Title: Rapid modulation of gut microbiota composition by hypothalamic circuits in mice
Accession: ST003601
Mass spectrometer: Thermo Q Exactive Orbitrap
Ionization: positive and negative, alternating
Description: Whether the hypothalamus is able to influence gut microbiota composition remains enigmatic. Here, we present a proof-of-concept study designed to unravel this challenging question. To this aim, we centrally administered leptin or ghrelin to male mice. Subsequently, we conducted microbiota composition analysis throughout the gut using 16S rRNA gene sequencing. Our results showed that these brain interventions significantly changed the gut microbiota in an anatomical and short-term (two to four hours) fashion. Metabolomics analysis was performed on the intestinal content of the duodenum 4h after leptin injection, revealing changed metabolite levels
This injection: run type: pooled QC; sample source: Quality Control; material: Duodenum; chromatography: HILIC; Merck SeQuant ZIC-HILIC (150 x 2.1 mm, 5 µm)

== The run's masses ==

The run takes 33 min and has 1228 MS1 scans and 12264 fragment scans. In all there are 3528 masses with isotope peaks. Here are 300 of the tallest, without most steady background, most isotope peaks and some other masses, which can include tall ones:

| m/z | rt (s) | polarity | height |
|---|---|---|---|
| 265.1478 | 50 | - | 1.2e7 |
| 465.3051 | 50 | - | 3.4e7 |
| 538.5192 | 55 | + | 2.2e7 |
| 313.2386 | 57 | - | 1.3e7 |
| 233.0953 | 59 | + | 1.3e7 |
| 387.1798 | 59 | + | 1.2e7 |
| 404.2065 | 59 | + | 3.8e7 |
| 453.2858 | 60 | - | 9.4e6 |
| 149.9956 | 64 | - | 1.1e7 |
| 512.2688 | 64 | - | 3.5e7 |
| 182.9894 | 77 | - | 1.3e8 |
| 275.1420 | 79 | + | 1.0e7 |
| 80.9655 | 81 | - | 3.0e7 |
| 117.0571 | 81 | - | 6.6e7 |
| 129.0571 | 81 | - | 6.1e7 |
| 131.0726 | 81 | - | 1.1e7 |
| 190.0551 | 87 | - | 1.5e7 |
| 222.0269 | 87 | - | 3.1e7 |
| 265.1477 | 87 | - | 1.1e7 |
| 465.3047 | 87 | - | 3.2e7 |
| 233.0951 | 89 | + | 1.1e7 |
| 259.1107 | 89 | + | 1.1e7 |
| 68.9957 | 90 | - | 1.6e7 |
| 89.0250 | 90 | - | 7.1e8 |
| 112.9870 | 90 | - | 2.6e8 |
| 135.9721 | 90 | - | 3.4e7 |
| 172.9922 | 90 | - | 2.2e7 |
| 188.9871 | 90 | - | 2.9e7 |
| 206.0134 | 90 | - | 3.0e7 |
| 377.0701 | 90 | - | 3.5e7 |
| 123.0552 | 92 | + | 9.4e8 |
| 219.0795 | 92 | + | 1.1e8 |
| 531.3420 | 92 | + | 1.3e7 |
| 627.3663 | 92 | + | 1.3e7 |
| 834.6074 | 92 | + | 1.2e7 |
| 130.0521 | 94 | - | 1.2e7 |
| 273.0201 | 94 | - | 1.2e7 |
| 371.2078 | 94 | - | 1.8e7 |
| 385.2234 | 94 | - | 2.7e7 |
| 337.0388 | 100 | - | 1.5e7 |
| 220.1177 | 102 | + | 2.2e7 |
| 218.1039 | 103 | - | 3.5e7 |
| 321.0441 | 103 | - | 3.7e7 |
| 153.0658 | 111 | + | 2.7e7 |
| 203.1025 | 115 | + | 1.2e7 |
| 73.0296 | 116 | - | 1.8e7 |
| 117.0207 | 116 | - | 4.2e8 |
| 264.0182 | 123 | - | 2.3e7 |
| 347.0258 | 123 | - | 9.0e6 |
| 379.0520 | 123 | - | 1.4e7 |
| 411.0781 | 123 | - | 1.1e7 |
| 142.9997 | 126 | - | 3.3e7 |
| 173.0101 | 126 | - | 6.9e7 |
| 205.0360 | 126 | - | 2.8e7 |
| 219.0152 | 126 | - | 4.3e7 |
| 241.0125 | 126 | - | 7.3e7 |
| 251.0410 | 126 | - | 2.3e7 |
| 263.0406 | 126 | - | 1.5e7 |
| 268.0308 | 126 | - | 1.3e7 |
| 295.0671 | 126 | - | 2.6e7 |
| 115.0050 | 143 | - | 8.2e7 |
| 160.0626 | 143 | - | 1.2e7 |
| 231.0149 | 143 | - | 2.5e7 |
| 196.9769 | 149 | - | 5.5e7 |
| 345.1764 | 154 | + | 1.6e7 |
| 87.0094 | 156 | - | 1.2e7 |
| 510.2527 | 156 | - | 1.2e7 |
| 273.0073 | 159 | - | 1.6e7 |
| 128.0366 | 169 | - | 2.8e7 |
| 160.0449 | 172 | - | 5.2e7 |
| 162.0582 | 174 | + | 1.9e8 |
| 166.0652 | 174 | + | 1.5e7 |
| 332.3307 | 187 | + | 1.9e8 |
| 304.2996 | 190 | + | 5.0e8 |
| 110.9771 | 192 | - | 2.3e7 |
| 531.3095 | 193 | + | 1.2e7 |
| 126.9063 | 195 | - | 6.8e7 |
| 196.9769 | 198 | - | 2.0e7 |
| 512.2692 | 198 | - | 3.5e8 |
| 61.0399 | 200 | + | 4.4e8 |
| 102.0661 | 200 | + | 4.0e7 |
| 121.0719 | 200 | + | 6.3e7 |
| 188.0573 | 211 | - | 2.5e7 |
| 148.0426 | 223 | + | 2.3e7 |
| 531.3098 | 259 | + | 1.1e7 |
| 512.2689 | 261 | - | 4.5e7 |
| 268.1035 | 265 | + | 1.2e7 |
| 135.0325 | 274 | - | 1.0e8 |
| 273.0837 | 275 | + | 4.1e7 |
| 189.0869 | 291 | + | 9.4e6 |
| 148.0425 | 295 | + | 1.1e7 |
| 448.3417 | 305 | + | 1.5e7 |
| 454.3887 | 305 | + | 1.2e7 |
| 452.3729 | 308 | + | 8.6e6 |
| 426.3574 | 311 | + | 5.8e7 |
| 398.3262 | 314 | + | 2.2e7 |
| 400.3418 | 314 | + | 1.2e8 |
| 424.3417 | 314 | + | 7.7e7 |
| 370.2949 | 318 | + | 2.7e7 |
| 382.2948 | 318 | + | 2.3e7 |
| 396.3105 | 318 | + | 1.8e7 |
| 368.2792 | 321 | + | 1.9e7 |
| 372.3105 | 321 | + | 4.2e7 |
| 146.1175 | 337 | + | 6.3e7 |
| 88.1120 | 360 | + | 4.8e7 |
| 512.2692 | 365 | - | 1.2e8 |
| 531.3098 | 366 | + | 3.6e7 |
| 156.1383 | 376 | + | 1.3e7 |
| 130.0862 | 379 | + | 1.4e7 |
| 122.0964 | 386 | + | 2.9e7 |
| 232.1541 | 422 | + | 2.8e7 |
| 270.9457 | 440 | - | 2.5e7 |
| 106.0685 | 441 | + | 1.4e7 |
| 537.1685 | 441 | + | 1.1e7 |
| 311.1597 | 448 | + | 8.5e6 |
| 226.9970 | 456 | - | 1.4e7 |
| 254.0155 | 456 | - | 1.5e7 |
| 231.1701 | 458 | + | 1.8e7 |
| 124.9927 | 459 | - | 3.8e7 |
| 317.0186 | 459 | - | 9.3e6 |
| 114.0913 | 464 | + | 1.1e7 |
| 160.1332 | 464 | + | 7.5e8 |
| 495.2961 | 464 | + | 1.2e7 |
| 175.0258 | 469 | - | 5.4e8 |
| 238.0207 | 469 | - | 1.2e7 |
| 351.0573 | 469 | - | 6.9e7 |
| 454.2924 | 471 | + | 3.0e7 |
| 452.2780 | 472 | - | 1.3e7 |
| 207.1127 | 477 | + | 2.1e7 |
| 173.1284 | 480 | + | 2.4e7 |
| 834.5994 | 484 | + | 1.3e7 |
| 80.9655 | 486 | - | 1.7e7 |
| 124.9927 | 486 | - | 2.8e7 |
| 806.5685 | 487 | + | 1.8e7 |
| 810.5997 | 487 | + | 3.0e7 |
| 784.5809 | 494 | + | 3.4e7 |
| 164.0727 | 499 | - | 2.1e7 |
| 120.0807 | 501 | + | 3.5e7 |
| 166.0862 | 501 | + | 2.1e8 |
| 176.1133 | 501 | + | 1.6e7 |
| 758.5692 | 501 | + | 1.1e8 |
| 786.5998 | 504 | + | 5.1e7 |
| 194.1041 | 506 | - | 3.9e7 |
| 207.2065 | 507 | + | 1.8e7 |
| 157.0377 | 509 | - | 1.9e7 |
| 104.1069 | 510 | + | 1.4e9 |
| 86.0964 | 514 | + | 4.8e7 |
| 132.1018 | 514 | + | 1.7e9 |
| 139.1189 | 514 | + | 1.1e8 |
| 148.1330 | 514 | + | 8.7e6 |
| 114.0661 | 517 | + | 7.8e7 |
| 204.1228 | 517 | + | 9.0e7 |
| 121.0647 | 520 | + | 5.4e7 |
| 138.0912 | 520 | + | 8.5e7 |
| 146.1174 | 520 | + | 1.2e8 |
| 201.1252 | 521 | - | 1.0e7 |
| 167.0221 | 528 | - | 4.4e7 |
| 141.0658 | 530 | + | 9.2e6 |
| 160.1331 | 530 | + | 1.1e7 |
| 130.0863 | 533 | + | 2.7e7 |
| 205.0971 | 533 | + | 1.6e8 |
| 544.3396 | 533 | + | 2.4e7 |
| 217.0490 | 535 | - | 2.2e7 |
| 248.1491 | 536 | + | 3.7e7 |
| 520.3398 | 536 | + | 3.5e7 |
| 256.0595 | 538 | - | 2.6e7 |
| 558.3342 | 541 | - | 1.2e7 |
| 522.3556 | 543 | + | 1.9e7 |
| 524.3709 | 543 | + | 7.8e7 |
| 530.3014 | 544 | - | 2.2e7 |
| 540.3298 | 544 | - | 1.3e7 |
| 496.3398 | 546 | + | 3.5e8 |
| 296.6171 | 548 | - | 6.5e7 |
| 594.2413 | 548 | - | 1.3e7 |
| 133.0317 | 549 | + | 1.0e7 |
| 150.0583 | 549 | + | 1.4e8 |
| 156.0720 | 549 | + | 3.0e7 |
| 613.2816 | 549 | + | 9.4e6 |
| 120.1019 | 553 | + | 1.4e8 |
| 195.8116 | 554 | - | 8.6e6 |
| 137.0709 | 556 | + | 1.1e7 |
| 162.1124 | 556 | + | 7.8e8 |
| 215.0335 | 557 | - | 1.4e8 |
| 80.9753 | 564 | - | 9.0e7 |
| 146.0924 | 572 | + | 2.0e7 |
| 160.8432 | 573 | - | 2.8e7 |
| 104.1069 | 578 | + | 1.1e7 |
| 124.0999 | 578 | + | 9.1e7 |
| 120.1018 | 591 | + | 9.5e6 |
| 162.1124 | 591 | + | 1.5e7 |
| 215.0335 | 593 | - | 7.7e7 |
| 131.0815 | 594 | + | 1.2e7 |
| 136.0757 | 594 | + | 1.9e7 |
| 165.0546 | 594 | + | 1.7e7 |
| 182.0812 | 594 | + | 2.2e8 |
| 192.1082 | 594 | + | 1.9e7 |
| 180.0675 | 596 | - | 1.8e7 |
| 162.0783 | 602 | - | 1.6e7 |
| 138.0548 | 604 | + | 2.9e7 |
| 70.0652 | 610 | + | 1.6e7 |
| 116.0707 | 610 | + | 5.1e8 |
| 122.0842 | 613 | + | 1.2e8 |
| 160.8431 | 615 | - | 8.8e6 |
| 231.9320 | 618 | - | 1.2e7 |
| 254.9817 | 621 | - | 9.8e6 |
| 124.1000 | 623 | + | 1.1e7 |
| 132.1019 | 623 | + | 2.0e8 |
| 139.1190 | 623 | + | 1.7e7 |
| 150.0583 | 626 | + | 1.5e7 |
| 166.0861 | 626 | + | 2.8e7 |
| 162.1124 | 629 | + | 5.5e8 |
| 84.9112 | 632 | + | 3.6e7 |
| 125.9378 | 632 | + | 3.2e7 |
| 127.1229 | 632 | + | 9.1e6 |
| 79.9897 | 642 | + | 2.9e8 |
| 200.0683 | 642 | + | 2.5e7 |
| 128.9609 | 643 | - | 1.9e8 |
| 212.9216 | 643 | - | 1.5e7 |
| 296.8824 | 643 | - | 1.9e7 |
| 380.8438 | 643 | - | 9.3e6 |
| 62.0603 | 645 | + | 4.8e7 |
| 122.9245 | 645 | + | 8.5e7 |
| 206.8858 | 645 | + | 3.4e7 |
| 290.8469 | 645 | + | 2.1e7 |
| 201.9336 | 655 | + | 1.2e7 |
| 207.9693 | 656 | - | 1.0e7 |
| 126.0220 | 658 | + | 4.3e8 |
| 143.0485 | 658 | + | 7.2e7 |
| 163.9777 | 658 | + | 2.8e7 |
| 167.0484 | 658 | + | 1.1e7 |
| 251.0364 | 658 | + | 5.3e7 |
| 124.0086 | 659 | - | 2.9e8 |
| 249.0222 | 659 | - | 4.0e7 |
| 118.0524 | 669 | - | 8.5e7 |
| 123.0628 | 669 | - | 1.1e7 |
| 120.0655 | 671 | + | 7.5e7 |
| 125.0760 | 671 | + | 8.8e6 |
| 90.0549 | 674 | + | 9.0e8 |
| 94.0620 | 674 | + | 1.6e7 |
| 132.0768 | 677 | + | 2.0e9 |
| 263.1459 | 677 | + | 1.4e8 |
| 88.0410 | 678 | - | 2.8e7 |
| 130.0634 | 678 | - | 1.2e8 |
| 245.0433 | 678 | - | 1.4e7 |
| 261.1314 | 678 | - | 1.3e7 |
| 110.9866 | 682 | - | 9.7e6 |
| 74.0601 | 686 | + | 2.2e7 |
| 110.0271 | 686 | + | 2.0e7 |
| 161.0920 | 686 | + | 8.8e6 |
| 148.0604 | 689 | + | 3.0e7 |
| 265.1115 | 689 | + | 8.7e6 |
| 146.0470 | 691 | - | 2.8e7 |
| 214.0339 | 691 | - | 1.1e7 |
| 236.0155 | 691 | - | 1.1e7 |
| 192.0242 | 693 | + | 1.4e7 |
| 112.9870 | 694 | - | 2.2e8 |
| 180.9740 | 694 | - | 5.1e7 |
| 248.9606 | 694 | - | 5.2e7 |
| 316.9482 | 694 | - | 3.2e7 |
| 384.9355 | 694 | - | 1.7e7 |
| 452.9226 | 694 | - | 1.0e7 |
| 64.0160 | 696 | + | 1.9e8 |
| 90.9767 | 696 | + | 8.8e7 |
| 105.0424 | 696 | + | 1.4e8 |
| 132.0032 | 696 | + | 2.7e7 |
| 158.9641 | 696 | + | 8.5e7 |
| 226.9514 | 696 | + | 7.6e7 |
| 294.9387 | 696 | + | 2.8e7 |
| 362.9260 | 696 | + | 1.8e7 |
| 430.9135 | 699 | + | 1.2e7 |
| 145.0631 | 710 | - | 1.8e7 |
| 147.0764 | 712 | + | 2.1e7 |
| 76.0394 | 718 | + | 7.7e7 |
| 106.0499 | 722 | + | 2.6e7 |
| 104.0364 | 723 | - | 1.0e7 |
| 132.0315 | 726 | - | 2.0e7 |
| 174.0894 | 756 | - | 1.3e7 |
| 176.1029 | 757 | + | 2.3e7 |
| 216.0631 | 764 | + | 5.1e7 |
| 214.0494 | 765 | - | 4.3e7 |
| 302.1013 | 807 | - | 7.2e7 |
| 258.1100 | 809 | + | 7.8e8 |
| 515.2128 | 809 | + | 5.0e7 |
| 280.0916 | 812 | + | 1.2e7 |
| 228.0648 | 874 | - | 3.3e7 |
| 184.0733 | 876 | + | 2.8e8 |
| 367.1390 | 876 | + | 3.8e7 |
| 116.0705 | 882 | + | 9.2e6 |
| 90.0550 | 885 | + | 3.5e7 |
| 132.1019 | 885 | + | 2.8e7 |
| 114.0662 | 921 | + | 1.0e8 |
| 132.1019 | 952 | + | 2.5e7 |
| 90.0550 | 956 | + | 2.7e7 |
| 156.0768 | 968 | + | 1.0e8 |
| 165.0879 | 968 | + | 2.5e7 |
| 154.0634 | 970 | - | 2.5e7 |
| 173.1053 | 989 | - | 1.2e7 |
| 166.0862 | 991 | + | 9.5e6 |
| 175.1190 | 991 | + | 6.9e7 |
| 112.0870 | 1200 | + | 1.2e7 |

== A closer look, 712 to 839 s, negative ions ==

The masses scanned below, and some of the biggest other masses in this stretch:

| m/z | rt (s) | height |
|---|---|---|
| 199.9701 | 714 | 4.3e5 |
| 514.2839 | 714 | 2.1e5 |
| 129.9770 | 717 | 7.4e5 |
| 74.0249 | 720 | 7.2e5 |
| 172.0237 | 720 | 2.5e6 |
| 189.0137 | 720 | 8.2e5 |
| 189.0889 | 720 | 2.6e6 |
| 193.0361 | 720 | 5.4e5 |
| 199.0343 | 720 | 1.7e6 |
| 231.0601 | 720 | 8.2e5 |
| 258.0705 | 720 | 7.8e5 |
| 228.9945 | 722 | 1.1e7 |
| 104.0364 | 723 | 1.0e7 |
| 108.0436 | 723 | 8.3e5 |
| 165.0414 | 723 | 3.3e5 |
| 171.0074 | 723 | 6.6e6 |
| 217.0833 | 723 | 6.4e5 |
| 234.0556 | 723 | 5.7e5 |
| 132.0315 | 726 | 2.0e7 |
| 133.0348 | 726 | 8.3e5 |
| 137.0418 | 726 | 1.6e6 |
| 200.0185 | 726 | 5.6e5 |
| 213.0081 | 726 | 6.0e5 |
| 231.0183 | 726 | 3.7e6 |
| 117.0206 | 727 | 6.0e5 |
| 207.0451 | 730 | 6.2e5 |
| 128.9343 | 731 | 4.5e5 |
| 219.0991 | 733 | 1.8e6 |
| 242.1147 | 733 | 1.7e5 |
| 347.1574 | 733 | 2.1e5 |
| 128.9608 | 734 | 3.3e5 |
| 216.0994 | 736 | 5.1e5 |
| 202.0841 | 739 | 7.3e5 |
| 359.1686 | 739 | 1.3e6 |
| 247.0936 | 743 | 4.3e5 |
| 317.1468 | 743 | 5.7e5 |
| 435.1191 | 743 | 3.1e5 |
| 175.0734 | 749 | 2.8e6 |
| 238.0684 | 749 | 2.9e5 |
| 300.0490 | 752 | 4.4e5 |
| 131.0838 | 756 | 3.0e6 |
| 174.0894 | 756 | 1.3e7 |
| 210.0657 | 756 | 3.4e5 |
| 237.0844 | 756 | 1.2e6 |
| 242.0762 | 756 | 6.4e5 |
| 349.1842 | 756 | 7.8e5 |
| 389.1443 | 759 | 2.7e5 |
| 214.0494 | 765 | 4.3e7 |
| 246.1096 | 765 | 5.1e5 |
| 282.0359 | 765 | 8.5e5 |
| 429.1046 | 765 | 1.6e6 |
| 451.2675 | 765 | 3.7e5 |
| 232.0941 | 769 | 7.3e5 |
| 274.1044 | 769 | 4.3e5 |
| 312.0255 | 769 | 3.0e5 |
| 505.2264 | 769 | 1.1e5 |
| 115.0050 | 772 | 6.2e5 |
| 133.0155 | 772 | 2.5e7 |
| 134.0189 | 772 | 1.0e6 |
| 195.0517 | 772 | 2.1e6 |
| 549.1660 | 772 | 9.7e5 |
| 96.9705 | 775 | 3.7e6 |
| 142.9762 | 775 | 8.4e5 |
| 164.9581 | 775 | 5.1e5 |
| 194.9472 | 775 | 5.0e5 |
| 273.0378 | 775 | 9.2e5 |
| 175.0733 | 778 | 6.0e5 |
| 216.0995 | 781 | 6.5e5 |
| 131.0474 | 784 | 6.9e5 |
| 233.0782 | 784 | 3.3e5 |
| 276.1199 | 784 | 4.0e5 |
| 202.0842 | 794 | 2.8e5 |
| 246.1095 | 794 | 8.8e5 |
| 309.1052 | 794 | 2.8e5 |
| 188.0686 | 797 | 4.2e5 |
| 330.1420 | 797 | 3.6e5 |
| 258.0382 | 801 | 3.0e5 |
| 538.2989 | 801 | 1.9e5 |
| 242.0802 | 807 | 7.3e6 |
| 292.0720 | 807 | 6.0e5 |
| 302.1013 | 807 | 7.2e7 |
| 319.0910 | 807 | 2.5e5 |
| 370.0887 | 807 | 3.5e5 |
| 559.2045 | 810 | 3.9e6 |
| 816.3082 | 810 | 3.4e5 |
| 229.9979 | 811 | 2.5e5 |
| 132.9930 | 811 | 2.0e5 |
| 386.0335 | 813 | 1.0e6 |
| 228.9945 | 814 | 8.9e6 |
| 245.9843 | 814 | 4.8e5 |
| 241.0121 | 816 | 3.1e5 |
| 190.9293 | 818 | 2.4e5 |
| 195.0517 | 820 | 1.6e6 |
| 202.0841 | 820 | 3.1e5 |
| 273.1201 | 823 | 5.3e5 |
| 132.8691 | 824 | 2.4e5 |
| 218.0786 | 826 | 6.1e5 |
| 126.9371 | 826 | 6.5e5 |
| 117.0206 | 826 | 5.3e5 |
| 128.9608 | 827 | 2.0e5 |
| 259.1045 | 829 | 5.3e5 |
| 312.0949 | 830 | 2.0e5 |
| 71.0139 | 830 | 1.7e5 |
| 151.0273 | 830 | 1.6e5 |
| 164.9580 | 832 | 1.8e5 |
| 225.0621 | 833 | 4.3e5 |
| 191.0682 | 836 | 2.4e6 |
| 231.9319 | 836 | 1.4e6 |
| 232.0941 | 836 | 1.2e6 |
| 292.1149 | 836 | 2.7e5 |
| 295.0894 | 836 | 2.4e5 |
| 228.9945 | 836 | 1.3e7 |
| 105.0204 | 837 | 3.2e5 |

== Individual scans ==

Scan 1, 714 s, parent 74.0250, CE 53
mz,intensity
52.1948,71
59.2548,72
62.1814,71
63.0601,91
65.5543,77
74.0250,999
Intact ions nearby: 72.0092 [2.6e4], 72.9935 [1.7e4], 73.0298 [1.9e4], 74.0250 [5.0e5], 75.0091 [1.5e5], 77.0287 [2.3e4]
Best ion formula, uncertain: C2H4NO2-. Possibly formed in the source.

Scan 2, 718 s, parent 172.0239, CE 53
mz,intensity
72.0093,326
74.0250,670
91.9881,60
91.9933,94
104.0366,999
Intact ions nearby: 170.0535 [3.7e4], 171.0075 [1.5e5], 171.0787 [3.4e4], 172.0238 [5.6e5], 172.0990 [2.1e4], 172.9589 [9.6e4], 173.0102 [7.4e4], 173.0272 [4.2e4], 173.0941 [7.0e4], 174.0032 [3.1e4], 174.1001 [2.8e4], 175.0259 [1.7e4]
Low-mass fragments fit 74.0250 C2H4NO2-, 72.0093 C2H2NO2-. Possible markers: 74.0250 (glycinate). No confident formula. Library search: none.

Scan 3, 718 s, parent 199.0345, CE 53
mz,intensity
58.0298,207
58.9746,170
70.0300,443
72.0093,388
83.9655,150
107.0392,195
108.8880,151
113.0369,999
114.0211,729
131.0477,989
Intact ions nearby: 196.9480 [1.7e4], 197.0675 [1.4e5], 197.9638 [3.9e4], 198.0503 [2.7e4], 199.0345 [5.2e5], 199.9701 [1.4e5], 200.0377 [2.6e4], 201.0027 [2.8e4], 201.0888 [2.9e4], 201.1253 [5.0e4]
Low-mass fragments fit 72.0093 C2H2NO2-, 70.0300 C3H4NO-, 58.0298 C2H4NO-. No confident formula. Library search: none.

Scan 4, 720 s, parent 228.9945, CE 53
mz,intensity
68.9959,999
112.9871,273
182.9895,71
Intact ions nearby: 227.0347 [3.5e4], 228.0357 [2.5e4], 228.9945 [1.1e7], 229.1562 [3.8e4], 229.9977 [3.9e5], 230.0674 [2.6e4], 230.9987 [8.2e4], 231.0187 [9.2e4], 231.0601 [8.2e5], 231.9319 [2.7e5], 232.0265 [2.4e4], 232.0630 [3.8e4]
Best ion formula, uncertain: C4H3F6O4-.
Fragment ions:
  m/z 68.9959 CF3-
  m/z 182.9895 C3HF6O2- (loss of CH2O2)

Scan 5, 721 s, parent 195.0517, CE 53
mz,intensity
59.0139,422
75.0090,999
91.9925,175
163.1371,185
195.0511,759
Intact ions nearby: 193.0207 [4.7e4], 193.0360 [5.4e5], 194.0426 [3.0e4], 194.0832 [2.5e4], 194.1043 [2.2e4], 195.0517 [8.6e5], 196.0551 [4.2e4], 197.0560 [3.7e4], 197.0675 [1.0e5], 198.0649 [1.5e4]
[M-H]- of C6H12O7; probably Gluconic acid, O=C(O)C(O)C(O)C(O)C(O)CO or a near isomer. This scan alone may not settle the call.
Fragment ions:
  m/z 59.0139 C2H3O2-
  m/z 75.0090 C2H3O3-
  m/z 195.0511 C6H11O7- (precursor)

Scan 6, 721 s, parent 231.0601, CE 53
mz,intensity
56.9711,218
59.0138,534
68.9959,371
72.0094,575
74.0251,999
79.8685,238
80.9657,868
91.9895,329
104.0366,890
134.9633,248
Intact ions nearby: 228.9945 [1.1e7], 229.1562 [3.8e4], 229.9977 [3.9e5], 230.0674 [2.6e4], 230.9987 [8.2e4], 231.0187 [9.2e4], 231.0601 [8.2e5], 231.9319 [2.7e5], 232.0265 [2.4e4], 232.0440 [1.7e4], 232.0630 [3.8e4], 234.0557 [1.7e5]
Low-mass fragments fit 74.0251 C2H4NO2-, 72.0094 C2H2NO2-, 59.0138 C2H3O2-. Possible markers: 74.0251 (glycinate). No confident formula. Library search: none.

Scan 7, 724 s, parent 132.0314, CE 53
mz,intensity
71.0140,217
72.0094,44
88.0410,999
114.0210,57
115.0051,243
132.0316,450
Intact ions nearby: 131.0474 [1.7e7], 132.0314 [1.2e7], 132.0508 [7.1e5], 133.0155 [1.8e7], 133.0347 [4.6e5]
Mass differences fit NH3 to 115.0051, CO2 to 88.0410. Low-mass fragments fit 71.0140 C3H3O2-. No confident formula. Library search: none.

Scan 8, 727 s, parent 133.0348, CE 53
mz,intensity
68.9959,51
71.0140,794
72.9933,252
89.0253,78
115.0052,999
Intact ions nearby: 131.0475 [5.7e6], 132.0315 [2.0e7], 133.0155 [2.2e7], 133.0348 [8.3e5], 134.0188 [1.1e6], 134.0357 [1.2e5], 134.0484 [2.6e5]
Low-mass fragments fit 71.0140 C3H3O2-. No confident formula. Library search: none. The spectrum may be mixed.

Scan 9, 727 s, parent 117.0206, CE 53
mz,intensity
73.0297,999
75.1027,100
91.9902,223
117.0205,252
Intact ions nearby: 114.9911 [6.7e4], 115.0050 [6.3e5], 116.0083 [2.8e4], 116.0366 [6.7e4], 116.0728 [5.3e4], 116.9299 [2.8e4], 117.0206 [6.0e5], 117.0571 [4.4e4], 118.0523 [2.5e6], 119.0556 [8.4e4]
Ion formula C5HN4-; adduct and structure open. This ion alone may not settle the call.

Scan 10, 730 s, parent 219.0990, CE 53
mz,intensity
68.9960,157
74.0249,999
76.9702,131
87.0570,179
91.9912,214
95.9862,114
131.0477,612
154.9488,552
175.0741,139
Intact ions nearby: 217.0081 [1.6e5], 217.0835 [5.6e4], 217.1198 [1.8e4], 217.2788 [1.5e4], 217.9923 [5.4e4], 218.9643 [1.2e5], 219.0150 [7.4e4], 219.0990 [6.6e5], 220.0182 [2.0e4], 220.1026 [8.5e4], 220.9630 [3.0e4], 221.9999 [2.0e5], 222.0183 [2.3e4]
Tentatively threonyl-threonine, CC(O)C(N)C(=O)NC(C(=O)O)C(C)O or a related isomer (C8H16N2O5, [M-H]-).

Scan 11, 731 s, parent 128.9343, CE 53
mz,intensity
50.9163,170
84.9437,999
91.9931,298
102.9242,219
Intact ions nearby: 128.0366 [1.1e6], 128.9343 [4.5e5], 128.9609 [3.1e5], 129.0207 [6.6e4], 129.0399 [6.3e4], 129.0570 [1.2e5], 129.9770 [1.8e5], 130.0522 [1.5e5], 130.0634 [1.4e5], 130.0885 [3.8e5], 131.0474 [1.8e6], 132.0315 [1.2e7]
Reads as inorganic or metal-containing ion. The spectrum may be mixed.

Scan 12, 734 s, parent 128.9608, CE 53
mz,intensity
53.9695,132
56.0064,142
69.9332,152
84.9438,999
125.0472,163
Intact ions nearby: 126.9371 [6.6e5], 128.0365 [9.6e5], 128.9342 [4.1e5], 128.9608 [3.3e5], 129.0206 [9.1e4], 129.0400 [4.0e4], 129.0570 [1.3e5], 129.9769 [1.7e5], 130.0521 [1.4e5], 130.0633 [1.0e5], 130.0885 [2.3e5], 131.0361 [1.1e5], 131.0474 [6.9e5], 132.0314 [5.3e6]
Reads as inorganic or metal-containing ion. The spectrum may be mixed.

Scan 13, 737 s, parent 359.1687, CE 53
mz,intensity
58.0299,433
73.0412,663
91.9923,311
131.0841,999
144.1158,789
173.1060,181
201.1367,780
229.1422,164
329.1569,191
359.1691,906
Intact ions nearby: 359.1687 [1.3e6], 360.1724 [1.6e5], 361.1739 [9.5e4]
Best ion formula, uncertain: C13H23N6O6-.
Fragment ions:
  m/z 58.0299 C2H4NO-
  m/z 73.0412 C2H5N2O-
  m/z 201.1367 C8H17N4O2-
  m/z 229.1422 C8H17N6O2-
  m/z 359.1691 C13H23N6O6- (precursor)

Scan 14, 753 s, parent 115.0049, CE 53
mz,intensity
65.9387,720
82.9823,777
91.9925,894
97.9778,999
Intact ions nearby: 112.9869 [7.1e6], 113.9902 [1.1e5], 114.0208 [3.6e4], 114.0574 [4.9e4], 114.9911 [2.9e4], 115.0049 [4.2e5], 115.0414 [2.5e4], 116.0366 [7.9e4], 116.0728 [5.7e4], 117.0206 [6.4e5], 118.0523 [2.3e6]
Reads as inorganic or metal-containing ion.

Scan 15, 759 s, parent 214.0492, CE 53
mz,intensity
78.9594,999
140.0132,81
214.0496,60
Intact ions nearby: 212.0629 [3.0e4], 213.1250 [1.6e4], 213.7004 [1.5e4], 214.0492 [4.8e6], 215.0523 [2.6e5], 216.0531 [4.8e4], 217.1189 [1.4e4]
[M-H]- of C5H14NO6P, probably glycerol-3-phosphoethanolamine, NCCOP(=O)(O)OCC(O)CO. Likely class: Glycerophospholipids.
Possible structures for C5H14NO6P [M-H]- (probability):
  glycerol-3-phosphoethanolamine, NCCOP(=O)(O)OCC(O)CO 0.77
  NCCOP(=O)(O)OC(CO)CO (in silico) 0.03
  other 0.20
Fragment ions:
  m/z 78.9594 O3P- metaphosphate
  m/z 214.0496 C5H13NO6P- (precursor)

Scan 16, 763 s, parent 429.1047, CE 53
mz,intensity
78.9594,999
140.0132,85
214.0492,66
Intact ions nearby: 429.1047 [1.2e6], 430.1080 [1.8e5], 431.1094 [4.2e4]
Appears at about the same time as scan 15, and the two masses fit one molecule, C5H14NO6P, as [M-H]- there and [2M-H]- here. That would make the ion C10H27N2O12P2-.
Fragment ions:
  m/z 78.9594 O3P-
  m/z 214.0492 C5H13NO6P-

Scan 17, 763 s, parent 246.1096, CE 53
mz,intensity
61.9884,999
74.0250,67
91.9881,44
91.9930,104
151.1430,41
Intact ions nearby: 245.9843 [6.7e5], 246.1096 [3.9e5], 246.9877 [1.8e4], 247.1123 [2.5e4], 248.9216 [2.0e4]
Ion formula C9H16N3O5-; adduct and structure open.
Fragment ions:
  m/z 74.0250 C2H4NO2-

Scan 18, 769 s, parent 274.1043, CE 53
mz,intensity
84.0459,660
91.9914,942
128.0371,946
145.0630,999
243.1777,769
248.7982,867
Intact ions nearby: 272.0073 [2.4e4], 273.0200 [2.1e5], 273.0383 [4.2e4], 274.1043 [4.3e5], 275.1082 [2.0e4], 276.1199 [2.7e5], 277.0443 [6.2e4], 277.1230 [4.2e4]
Best ion formula, uncertain: C10H16N3O6-. Likely class: Carboxylic acids and derivatives.
Fragment ions:
  m/z 84.0459 C4H6NO-
  m/z 145.0630 C5H9N2O3-

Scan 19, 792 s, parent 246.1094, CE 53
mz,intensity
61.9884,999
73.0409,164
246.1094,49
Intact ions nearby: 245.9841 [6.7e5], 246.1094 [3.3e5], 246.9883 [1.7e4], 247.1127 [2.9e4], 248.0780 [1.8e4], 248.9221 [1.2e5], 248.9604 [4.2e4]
Ion formula C9H16N3O5-; adduct and structure open.
Fragment ions:
  m/z 73.0409 C2H5N2O-
  m/z 246.1094 C9H16N3O5- (precursor)

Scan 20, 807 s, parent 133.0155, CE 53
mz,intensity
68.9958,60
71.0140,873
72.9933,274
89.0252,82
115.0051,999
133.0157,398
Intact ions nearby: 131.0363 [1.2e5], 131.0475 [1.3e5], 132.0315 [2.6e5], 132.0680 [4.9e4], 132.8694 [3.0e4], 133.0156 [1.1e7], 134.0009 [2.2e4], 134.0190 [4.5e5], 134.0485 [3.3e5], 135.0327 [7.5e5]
Best ion formula, uncertain: C5HN4O-. This scan alone may not settle the call.

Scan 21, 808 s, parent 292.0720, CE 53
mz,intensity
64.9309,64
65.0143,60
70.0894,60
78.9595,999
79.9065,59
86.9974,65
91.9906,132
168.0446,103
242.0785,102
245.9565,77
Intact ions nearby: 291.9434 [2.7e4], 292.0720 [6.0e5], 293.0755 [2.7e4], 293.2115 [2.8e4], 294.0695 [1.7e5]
[M+Cl]- of C8H20NO6P, probably Glycero-3-phosphocholine, C[N+](C)(C)CCOP(=O)([O-])OCC(O)CO. Likely class: Glycerophospholipids. This scan alone may not settle the call.
Possible structures for C8H20NO6P [M+Cl]- (probability):
  Glycero-3-phosphocholine, C[N+](C)(C)CCOP(=O)([O-])OCC(O)CO 0.81
  other 0.19

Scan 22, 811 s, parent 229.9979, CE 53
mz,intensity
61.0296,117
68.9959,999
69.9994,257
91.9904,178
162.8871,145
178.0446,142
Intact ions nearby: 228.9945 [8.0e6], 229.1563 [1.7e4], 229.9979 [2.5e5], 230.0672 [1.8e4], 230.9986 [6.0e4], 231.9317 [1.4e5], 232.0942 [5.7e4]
Best ion formula, uncertain: C4H3F6O4-. What was isolated is the M+1 isotope of that ion.

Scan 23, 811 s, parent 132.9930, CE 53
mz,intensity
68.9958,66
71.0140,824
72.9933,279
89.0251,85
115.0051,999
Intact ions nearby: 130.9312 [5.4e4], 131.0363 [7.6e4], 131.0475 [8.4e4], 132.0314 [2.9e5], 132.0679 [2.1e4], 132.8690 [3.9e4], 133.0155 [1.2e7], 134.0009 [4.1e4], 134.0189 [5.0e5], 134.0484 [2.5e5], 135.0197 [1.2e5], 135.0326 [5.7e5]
Low-mass fragments fit 71.0140 C3H3O2-. No confident formula. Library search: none. The spectrum may be mixed.

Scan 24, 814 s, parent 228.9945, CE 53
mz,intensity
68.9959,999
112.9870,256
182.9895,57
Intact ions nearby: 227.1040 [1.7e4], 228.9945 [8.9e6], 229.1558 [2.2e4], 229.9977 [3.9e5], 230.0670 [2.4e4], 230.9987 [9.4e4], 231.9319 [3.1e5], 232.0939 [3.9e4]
Best ion formula, uncertain: C4H3F6O4-.
Fragment ions:
  m/z 68.9959 CF3-
  m/z 182.9895 C3HF6O2- (loss of CH2O2)

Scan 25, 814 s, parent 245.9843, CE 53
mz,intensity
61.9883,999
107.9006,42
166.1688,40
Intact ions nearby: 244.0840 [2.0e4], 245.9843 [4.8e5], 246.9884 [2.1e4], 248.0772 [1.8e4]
Ranked ion formulas (unconfirmed): C4H9NO7PS-, score 0.14. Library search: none.

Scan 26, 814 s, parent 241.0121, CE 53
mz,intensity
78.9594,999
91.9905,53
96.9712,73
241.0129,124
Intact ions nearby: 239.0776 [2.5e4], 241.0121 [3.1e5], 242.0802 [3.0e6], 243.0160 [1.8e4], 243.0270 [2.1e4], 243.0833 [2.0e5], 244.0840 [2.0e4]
Ion C6H10O8P-, likely [M-H]- of C6H11O8P; structure open. This scan alone may not settle the call.
Possible structures for C6H11O8P [M-H]- (probability):
  O=C1CC(O)C(O)C(COP(=O)(O)O)O1 0.05
  CC1OC(OP(=O)(O)O)C(O)C(=O)C1O 0.04
  O=C1OC(COP(=O)(O)O)C(O)CC1O (in silico) 0.03
  other 0.88
Fragment ions:
  m/z 78.9594 O3P-
  m/z 241.0129 C6H10O8P- (precursor)

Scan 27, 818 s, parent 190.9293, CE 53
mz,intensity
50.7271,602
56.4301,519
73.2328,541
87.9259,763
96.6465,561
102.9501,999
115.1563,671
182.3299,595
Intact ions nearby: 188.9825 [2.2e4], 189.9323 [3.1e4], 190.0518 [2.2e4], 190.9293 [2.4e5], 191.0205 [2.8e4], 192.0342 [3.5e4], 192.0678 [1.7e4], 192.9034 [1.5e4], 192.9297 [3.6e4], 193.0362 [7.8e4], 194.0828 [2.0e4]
Reads as inorganic or metal-containing ion. This scan alone may not settle the call.

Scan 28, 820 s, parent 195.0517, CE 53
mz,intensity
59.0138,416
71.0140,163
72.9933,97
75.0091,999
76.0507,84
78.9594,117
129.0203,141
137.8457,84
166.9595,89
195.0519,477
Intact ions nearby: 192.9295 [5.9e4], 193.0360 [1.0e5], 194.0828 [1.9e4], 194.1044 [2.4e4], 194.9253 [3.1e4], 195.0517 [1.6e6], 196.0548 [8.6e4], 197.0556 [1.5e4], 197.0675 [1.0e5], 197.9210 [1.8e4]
[M-H]- of C6H12O7; probably Gluconic acid, O=C(O)C(O)C(O)C(O)C(O)CO or a near isomer. Likely class: Organooxygen compounds.
Fragment ions:
  m/z 59.0138 C2H3O2-
  m/z 71.0140 C3H3O2-
  m/z 72.9933 C2HO3-
  m/z 75.0091 C2H3O3-
  m/z 129.0203 C5H5O4-
  m/z 195.0519 C6H11O7- (precursor)

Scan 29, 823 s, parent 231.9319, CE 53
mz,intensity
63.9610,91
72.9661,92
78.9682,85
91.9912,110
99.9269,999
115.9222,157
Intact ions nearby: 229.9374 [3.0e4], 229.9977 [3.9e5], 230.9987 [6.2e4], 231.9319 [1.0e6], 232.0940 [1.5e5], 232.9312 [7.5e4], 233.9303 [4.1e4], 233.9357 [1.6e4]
Reads as inorganic or metal-containing ion. This scan alone may not settle the call.

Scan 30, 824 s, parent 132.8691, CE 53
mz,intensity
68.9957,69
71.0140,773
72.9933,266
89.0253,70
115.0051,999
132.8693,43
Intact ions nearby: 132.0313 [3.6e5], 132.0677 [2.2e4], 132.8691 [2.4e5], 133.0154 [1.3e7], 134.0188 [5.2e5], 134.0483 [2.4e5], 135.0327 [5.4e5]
No confident formula. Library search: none. The spectrum may be mixed.

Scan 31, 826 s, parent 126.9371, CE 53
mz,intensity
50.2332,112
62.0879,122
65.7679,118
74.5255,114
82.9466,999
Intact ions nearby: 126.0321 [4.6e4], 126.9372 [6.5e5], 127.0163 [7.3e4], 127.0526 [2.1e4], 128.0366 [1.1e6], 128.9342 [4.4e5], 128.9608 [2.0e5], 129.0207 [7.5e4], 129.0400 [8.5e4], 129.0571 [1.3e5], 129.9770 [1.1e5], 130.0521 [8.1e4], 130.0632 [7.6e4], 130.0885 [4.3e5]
Reads as inorganic or metal-containing ion. This scan alone may not settle the call.

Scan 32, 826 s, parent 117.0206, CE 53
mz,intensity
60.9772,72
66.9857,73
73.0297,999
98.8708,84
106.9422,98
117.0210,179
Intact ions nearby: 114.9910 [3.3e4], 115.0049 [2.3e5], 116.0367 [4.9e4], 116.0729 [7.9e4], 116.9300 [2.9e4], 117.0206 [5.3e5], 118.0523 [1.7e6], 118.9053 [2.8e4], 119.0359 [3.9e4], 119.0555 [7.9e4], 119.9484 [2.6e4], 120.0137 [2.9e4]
Mass differences fit CO2 to 73.0297. Low-mass fragments fit 73.0297 C3H5O2-. No confident formula. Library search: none.

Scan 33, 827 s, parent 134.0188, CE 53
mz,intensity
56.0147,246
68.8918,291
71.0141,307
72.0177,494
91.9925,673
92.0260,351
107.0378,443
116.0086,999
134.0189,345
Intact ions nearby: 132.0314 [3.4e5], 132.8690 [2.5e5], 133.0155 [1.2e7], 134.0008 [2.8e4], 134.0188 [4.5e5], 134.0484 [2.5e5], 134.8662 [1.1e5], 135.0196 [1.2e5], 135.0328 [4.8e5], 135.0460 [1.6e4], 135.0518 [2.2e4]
Best ion formula, uncertain: C5HN4O-. What was isolated is the M+1 isotope of that ion.

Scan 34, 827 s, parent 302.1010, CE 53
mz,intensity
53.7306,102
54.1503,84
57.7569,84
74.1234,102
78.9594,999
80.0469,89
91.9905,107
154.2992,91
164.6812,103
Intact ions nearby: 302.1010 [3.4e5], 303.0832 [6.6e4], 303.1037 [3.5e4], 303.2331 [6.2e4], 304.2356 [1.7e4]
This mass peaks at the same time as that of scan 21, and the two masses fit one molecule, C8H20NO6P, as [M+Cl]- there and [M+HCOO]- here. So this ion is probably C9H21NO8P-.
Possible structures for C8H20NO6P [M+HCOO]- (probability):
  Glycero-3-phosphocholine, C[N+](C)(C)CCOP(=O)([O-])OCC(O)CO 0.27
  other 0.73
Fragment ions:
  m/z 78.9594 O3P-

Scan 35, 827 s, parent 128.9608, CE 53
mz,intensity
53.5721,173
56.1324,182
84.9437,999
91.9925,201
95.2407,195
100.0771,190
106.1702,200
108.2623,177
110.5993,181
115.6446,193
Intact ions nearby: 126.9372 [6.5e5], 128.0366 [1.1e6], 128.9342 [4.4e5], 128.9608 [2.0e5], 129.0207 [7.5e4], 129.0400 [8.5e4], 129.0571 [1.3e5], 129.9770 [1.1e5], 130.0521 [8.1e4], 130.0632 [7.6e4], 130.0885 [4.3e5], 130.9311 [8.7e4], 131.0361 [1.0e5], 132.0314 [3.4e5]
Reads as inorganic or metal-containing ion. This scan alone may not settle the call. The spectrum may be mixed.

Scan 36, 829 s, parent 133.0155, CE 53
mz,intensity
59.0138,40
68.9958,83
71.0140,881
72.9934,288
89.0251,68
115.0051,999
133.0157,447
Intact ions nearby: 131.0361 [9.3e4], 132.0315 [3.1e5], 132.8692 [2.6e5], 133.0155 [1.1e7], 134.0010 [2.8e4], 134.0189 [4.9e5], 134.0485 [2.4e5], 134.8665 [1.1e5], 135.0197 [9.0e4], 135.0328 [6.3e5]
Best ion formula, uncertain: C5HN4O-. This scan alone may not settle the call.

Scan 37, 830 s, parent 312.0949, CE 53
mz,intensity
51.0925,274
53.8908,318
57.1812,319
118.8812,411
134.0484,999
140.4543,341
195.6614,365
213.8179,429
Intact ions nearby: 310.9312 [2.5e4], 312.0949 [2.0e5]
Best ion formula, uncertain: C11H14N5O6-. Much of the strong signal is not assigned to this ion.

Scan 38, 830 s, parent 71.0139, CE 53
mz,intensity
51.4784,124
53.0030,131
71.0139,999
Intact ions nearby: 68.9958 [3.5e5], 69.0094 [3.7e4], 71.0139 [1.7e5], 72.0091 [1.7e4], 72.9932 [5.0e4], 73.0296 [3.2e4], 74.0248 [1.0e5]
Best ion formula, uncertain: C3H3O2-. Possibly formed in the source.
Fragment ions:
  m/z 53.0030 C3HO- (loss of H2O)
  m/z 71.0139 C3H3O2- (precursor)

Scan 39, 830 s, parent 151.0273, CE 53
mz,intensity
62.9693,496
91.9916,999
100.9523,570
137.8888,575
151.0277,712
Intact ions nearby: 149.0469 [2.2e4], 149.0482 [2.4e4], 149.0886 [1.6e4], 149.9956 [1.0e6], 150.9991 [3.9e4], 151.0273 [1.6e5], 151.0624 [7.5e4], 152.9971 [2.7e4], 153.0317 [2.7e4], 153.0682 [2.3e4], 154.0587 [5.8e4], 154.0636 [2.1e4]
Reads as inorganic or metal-containing ion.

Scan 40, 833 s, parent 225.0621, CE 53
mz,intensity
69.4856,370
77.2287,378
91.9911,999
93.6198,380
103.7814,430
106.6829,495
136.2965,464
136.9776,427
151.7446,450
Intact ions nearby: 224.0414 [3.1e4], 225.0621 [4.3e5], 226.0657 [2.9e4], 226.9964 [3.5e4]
Best ion formula, uncertain: C7H13O8-. This scan alone may not settle the call. Much of the strong signal is not assigned to this ion.

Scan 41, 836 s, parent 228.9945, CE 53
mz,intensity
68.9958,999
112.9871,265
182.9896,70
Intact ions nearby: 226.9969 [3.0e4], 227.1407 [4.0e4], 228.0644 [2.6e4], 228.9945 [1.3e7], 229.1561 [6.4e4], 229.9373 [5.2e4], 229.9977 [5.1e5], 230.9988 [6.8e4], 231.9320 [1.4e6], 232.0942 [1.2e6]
Best ion formula, uncertain: C4H3F6O4-.
Fragment ions:
  m/z 68.9958 CF3-
  m/z 182.9896 C3HF6O2- (loss of CH2O2)

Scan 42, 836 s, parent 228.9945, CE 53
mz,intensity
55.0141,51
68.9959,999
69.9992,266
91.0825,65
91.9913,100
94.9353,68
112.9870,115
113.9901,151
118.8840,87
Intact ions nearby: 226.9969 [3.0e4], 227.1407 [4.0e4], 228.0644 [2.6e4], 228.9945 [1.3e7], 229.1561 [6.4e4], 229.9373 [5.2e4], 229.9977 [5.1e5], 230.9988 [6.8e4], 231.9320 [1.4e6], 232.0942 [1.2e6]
Ion formula C4H3F6O4-; adduct and structure open. Likely class: Organooxygen compounds. This scan alone may not settle the call.
Fragment ions:
  m/z 68.9959 CF3-

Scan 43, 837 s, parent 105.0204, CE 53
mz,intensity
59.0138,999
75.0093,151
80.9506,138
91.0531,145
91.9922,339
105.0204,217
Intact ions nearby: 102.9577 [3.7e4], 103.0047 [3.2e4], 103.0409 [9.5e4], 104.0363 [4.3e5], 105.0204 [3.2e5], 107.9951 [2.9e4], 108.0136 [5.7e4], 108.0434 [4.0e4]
Mass differences fit CH2O to 75.0093. Low-mass fragments fit 75.0093 C2H3O3-, 59.0138 C2H3O2-. No confident formula. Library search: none.

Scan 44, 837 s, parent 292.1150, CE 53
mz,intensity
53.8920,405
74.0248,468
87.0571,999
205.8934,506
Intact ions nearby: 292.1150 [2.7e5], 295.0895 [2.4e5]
Best ion formula, uncertain: C10H18N3O7-.
Fragment ions:
  m/z 74.0248 C2H4NO2-
  m/z 87.0571 C3H7N2O-

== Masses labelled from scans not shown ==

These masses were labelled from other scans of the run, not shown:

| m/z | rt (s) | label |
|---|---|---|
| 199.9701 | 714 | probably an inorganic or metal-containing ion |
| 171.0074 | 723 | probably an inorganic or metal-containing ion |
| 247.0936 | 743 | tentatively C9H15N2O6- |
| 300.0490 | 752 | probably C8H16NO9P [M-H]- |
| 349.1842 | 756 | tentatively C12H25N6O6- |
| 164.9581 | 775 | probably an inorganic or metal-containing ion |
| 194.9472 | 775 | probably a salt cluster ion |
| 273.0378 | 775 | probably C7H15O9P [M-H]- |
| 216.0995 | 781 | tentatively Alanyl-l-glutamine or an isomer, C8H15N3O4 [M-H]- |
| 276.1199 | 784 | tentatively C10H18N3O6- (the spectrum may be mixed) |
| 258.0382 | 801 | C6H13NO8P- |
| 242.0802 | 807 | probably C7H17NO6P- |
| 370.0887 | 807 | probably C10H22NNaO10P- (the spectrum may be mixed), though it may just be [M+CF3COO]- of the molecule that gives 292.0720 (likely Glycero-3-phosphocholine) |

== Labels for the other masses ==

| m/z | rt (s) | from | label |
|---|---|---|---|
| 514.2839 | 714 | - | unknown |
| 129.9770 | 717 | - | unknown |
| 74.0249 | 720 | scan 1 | tentatively C2H4NO2- |
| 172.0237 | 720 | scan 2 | unknown |
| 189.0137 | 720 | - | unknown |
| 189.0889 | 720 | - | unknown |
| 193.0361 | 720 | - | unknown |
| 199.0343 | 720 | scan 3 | unknown |
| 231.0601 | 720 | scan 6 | unknown |
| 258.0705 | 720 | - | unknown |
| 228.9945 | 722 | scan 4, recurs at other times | tentatively C4H3F6O4- (perhaps background, or a peak's tail) |
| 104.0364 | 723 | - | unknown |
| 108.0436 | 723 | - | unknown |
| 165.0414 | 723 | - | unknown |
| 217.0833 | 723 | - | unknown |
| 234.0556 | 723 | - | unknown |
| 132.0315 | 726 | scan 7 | unknown |
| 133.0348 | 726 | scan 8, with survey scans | probably an isotope peak of 132.0315 |
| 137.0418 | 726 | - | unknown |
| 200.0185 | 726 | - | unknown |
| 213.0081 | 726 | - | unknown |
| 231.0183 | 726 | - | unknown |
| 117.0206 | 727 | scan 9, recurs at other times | probably C5HN4- (perhaps background, or a peak's tail) |
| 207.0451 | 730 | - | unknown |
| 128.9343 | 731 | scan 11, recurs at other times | probably an inorganic or metal-containing ion (perhaps background, or a peak's tail) |
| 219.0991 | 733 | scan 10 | tentatively threonyl-threonine or an isomer, C8H16N2O5 [M-H]- |
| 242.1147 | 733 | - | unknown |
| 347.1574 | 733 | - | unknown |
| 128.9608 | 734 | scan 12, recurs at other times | probably an inorganic or metal-containing ion (perhaps background, or a peak's tail) |
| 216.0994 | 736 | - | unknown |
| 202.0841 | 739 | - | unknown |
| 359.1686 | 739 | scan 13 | tentatively C13H23N6O6- |
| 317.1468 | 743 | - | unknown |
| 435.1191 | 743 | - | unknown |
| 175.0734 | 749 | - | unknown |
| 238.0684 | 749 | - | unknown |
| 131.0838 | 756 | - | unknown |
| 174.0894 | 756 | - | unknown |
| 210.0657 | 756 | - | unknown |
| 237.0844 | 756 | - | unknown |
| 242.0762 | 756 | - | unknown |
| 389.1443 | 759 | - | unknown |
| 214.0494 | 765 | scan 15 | likely glycerol-3-phosphoethanolamine, C5H14NO6P [M-H]- |
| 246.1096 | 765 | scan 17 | C9H16N3O5- |
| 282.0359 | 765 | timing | probably [M-H+HCOONa]- of the molecule that gives 214.0494 (likely glycerol-3-phosphoethanolamine) |
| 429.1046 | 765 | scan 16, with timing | probably [2M-H]- of the molecule that gives 214.0494 (likely glycerol-3-phosphoethanolamine) |
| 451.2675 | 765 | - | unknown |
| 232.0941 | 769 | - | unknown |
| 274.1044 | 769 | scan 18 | tentatively C10H16N3O6- |
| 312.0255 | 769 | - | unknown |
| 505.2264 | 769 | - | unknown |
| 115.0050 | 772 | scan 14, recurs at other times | probably an inorganic or metal-containing ion (perhaps background, or a peak's tail) |
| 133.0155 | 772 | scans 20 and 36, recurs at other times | tentatively C5HN4O- (perhaps background, or a peak's tail) |
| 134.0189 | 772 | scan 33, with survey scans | probably an isotope peak of 133.0155 |
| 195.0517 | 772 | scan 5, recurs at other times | likely Gluconic acid or an isomer, C6H12O7 [M-H]- (perhaps background, or a peak's tail) |
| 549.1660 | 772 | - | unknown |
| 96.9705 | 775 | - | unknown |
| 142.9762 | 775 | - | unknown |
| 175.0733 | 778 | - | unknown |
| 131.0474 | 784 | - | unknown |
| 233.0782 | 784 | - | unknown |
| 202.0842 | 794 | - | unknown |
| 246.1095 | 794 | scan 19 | C9H16N3O5- |
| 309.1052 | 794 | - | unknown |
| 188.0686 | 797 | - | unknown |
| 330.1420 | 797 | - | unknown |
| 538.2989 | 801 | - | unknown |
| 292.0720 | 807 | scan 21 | likely Glycero-3-phosphocholine, C8H20NO6P [M+Cl]- |
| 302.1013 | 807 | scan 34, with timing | probably [M+HCOO]- of the molecule that gives 292.0720 (likely Glycero-3-phosphocholine) |
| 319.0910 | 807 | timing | probably [M+NO3]- of the molecule that gives 292.0720 (likely Glycero-3-phosphocholine) |
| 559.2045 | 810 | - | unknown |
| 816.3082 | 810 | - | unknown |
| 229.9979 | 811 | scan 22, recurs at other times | perhaps an isotope peak of C4H3F6O4- (perhaps background, or a peak's tail) |
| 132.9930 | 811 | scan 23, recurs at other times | unknown (perhaps background, or a peak's tail) |
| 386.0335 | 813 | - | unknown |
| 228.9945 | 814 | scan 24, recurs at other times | tentatively C4H3F6O4- (perhaps background, or a peak's tail) |
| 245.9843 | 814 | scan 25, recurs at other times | unknown (perhaps background, or a peak's tail) |
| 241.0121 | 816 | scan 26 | probably C6H11O8P [M-H]- |
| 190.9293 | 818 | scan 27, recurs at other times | probably an inorganic or metal-containing ion (perhaps background, or a peak's tail) |
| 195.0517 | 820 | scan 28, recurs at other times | likely Gluconic acid or an isomer, C6H12O7 [M-H]- (perhaps background, or a peak's tail) |
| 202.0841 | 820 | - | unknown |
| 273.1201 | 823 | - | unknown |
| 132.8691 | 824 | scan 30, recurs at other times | unknown (perhaps background, or a peak's tail) |
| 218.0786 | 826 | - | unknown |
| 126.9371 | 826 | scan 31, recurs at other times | probably an inorganic or metal-containing ion (perhaps background, or a peak's tail) |
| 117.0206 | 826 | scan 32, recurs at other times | unknown (perhaps background, or a peak's tail) |
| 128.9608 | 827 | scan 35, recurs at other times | probably an inorganic or metal-containing ion (perhaps background, or a peak's tail) |
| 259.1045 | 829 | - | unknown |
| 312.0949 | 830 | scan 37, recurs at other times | tentatively C11H14N5O6- (the spectrum may be mixed) (perhaps background, or a peak's tail) |
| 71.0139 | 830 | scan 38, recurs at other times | tentatively C3H3O2- (perhaps background, or a peak's tail) |
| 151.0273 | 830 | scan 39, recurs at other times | probably an inorganic or metal-containing ion (perhaps background, or a peak's tail) |
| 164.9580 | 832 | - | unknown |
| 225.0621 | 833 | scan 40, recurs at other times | tentatively C7H13O8- (the spectrum may be mixed) (perhaps background, or a peak's tail) |
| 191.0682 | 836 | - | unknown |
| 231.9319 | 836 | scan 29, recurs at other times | probably an inorganic or metal-containing ion (perhaps background, or a peak's tail) |
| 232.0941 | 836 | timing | probably [M-H]- of the molecule that gives 292.1149 (tentatively C8H15N3O5) |
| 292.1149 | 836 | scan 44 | tentatively C10H18N3O7-, which with 232.0941 and 295.0894 fits [M+CH3COO]- of C8H15N3O5 |
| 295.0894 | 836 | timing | probably [M+NO3]- of the molecule that gives 292.1149 (tentatively C8H15N3O5) |
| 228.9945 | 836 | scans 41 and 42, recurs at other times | tentatively C4H3F6O4- (perhaps background, or a peak's tail) |
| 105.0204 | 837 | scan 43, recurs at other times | unknown (perhaps background, or a peak's tail) |

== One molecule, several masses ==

- At 765 s, 3 masses probably come from one molecule, likely glycerol-3-phosphoethanolamine (C5H14NO6P): 214.0494 [M-H]-, 282.0359 [M-H+HCOONa]- and 429.1046 [2M-H]-.
- At 807 s, 3 masses probably come from one molecule, likely Glycero-3-phosphocholine (C8H20NO6P): 292.0720 [M+Cl]-, 302.1013 [M+HCOO]- and 319.0910 [M+NO3]-.
- At 836 s, 3 masses probably come from one molecule, C8H15N3O5: 292.1149 [M+CH3COO]-, 232.0941 [M-H]- and 295.0894 [M+NO3]-.